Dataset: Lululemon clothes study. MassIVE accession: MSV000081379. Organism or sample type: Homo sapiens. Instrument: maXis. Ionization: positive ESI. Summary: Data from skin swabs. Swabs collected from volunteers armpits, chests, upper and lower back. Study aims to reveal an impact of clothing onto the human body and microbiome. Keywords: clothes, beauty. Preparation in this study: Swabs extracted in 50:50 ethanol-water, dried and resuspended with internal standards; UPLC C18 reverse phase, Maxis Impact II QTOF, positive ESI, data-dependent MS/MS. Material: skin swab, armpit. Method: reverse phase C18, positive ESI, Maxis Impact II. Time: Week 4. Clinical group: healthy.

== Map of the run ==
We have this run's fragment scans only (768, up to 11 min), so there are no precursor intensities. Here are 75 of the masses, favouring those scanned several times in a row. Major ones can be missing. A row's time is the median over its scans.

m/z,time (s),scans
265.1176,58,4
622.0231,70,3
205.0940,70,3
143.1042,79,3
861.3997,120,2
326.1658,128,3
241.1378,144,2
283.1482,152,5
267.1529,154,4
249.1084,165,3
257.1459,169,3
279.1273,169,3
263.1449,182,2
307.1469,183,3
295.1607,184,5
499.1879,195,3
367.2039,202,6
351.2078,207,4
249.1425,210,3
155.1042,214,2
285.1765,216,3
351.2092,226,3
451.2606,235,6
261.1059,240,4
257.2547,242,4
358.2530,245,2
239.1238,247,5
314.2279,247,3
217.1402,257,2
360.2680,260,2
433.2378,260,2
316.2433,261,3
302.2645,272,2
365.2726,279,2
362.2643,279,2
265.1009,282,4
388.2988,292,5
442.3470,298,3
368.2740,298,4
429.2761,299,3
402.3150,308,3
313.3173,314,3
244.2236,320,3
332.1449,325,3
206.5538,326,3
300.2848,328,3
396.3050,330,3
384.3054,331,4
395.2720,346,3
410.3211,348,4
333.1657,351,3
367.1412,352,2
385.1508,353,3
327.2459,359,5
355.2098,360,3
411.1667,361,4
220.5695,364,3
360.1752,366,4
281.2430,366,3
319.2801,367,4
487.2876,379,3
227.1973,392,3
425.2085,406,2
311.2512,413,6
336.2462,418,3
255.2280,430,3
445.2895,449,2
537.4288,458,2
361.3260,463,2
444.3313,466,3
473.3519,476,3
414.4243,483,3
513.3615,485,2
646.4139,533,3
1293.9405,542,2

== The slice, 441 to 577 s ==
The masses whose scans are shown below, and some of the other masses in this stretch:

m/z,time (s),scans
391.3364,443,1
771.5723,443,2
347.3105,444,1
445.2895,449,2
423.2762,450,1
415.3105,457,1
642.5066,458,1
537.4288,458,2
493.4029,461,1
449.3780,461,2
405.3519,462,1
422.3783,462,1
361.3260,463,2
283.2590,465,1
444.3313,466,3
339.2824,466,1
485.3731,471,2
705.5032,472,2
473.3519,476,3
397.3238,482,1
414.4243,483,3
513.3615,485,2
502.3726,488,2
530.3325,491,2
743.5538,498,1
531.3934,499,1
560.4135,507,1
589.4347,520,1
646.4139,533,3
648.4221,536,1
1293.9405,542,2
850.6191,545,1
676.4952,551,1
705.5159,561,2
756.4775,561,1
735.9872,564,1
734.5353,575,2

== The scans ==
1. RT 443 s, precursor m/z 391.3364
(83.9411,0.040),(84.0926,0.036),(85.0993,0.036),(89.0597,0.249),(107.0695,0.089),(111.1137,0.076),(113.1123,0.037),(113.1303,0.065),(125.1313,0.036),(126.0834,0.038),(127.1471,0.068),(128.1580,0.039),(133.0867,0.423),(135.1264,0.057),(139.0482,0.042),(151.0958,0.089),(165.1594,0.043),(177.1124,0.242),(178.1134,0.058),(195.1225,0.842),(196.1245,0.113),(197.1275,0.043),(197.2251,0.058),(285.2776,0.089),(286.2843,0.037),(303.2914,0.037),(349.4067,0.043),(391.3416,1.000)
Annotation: C22H47O5+; most likely C22H46O5 as [M+H]+. No structure assigned.
Peak formulas, by exact mass:
- 391.3416 = C22H47O5+ (precursor)
- 303.2914 = C18H39O3+
- 285.2776 = C18H37O2+
- 197.2251 = C14H29+
- 195.1225 = C8H19O5+
- 151.0958 = C6H15O4+
- 127.1471 = C9H19+
- 125.1313 = C9H17+
- 107.0695 = C4H11O3+
- 85.0993 = C6H13+
Chance of each structure for C22H46O5 [M+H]+:
- 2-[2-[2-(2-tetradecoxyethoxy)ethoxy]ethoxy]ethanol, CCCCCCCCCCCCCCOCCOCCOCCOCCO 0.30
- not listed 0.70

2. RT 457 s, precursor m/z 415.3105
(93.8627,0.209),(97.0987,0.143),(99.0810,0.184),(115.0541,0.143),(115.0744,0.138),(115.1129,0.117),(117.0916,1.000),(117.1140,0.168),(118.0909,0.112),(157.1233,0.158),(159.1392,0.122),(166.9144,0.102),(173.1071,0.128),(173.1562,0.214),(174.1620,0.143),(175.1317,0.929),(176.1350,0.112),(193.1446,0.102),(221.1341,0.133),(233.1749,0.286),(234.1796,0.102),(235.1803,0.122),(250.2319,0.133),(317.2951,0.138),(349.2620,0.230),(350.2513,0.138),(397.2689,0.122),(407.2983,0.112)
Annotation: Fragments with one fitting formula: 174.1620 C8H20N3O+, 117.1140 C4H13N4+. No confident formula. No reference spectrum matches.

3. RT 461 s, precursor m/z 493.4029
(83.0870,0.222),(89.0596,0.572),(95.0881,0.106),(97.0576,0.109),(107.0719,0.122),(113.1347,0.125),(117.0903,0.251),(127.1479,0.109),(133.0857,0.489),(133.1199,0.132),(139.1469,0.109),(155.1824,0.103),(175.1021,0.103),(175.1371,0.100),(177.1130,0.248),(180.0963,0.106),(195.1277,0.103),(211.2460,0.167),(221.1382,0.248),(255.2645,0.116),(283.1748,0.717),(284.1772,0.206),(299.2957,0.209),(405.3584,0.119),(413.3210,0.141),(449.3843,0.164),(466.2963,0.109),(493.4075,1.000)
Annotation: Fragments with one fitting formula: 139.1469 C10H19+, 127.1479 C9H19+, 89.0596 C4H9O2+, 83.0870 C6H11+. Often a marker: 89.0596 (polyethylene glycol unit); isomers are possible. No confident formula. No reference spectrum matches.

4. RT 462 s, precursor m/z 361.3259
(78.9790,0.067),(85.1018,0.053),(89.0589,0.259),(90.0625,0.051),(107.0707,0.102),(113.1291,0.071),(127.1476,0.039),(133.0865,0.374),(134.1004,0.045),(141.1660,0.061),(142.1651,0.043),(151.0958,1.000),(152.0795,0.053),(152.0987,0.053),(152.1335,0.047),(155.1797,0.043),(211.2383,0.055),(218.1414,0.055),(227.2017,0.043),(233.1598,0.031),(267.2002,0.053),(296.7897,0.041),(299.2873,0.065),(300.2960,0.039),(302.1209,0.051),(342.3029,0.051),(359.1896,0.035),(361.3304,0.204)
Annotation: Fragments with one fitting formula: 89.0589 C4H9O2+, 85.1018 C6H13+. Often a marker: 89.0589 (polyethylene glycol unit); isomers are possible. No confident formula. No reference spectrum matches.

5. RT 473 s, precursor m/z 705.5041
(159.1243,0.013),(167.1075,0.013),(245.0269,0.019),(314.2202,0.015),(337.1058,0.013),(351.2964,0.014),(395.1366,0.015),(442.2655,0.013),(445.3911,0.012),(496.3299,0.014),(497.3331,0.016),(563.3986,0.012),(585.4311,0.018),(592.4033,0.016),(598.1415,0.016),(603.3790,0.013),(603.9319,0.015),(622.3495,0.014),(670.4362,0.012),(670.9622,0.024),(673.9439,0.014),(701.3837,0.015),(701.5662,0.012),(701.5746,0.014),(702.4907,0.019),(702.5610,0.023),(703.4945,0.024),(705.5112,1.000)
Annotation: Ion formula probably C36H74NaO11+. Another ion of the same compound would help confirm this.

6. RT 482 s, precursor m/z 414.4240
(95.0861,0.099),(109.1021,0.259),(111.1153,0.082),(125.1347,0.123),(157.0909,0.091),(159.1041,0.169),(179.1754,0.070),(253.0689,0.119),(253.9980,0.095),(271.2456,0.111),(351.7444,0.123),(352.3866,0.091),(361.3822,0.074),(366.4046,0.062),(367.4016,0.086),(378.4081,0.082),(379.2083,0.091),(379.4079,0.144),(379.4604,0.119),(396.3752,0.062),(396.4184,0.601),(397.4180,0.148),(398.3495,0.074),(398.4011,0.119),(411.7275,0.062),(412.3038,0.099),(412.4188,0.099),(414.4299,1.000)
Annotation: Fragments with one fitting formula: 111.1153 C8H15+, 109.1021 C8H13+, 95.0861 C7H11+. No confident formula. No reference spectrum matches.

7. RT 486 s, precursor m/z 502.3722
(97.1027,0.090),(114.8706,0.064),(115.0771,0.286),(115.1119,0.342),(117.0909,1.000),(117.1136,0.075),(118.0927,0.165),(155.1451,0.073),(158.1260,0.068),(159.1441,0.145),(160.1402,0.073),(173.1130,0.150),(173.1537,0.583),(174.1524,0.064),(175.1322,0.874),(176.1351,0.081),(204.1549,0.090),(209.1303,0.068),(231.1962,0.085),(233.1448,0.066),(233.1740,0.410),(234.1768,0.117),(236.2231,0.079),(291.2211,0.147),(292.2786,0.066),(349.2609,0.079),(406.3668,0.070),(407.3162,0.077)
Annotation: Fragments with one fitting formula: 117.1136 C4H13N4+, 115.0771 C6H11O2+, 97.1027 C7H13+. No confident formula. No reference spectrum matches.

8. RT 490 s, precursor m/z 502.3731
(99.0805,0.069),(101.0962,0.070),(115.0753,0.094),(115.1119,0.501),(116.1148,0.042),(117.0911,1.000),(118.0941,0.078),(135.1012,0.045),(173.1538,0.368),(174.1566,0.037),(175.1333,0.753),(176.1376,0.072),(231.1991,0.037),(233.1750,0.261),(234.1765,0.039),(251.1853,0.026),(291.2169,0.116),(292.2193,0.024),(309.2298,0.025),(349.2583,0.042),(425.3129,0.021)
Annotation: Candidate ion formulas, none certain: C27H52NO7+, score 0.26. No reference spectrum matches.

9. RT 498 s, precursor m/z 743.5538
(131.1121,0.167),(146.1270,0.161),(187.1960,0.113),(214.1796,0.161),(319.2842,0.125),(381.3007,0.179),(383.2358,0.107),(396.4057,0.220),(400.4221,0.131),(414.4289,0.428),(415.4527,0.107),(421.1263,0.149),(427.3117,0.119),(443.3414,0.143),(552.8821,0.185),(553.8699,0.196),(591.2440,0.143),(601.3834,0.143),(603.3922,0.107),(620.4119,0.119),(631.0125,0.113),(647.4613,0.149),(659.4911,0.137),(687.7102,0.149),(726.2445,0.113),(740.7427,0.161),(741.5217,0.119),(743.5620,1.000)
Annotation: Ion formula probably C42H80O8P+. A better scan would help confirm this.

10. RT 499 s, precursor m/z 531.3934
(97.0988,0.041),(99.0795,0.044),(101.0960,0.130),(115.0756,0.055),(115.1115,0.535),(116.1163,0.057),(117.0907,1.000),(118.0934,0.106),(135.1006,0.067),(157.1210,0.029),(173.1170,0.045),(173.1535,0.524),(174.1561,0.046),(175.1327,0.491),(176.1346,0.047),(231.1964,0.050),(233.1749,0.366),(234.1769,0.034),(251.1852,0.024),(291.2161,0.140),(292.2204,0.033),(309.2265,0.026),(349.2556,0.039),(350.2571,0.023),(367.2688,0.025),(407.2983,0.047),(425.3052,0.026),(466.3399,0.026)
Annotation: Fragments with one fitting formula: 135.1006 C6H15O3+. Candidate ion formulas, none certain: C29H55O8+, score 0.13. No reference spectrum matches.

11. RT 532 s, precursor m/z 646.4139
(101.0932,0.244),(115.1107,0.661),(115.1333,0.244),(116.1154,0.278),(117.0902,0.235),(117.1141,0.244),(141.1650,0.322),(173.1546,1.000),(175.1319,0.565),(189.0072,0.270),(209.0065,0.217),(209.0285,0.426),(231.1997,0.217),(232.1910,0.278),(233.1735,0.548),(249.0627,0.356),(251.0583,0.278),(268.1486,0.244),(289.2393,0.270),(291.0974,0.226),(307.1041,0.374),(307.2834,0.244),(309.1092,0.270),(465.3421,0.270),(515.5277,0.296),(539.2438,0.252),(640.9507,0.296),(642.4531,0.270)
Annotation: Fragments with one fitting formula: 141.1650 C10H21+, 117.1141 C4H13N4+. Candidate ion formulas, none certain: C33H60NO11+, score 0.10. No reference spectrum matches.

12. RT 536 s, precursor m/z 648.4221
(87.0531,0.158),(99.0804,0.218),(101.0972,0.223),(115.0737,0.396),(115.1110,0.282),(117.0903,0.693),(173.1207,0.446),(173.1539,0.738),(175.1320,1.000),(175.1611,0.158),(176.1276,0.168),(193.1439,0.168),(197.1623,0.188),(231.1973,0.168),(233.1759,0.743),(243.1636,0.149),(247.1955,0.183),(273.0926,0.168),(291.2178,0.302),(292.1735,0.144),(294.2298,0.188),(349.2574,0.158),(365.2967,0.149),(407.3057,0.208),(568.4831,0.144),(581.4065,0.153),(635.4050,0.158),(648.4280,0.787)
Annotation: Candidate ion formulas, none certain: C40H58NO6+, score 0.11. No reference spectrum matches.

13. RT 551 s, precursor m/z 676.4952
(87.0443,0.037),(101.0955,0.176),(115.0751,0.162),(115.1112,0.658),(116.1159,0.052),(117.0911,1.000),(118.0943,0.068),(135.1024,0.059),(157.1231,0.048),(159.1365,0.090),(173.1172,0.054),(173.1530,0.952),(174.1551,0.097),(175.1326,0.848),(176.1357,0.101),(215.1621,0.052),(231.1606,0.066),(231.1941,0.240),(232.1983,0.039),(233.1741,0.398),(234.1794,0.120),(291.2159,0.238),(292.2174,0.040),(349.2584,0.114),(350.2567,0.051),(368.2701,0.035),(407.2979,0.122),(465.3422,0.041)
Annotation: Candidate ion formulas, none certain: C36H71NO8P+, score 0.22; C43H66NO5+, score 0.18. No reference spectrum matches.

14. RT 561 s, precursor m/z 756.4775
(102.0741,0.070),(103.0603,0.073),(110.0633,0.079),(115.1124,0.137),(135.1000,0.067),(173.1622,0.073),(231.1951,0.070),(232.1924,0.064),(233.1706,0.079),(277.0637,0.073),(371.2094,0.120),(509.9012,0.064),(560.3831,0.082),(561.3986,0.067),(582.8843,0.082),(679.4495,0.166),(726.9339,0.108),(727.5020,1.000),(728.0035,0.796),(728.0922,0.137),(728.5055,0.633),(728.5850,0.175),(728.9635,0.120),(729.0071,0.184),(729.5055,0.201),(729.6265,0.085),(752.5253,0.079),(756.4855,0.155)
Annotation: Fragments with one fitting formula: 135.1000 C6H15O3+. No confident formula. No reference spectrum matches.

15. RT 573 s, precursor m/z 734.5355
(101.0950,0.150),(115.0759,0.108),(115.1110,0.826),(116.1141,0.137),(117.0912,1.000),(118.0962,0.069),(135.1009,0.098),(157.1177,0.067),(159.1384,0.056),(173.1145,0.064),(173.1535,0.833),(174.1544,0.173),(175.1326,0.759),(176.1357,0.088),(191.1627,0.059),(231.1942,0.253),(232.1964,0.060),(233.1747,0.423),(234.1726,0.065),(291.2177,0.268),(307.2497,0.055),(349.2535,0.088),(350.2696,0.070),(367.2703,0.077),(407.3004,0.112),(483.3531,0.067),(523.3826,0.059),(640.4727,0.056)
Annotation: Fragments with one fitting formula: 135.1009 C6H15O3+. Candidate ion formulas, none certain: C39H77NO9P+, score 0.35. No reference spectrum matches.

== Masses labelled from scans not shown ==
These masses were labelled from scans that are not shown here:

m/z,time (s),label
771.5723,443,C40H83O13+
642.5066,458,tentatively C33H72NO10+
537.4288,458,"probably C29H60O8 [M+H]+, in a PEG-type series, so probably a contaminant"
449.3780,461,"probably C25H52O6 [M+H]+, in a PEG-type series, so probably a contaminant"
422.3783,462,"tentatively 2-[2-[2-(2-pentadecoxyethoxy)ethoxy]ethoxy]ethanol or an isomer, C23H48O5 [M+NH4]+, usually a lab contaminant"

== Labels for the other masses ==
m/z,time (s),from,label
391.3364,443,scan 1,"probably C22H46O5 [M+H]+, in a PEG-type series, so probably a contaminant"
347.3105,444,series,"likely an ethoxylated polymer, in a series with steps of C2H4O"
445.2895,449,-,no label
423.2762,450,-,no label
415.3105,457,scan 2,no label
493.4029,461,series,"likely an ethoxylated polymer, in a series with steps of C2H4O"
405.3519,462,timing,"probably [M+H]+ of the molecule that gives 422.3783 (C23H48O5), usually a lab contaminant"
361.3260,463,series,"likely an ethoxylated polymer, in a series with steps of C2H4O"
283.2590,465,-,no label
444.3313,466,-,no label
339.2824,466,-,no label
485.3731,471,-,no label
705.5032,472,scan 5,tentatively C36H74NaO11+
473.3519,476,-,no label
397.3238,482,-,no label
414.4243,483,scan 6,no label
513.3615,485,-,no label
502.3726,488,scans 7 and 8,no label
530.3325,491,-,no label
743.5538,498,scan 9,tentatively C42H80O8P+
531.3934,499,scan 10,no label
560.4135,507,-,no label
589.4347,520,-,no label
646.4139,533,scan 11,no label
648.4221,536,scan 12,no label
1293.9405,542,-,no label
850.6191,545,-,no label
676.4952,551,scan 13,no label
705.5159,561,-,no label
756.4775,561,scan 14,no label
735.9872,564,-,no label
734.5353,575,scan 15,no label

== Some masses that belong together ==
- At 462 s, 2 masses probably come from one molecule, tentatively 2-[2-[2-(2-pentadecoxyethoxy)ethoxy]ethoxy]ethanol or an isomer (C23H48O5), usually a lab contaminant: 422.3783 [M+NH4]+ and 405.3519 [M+H]+.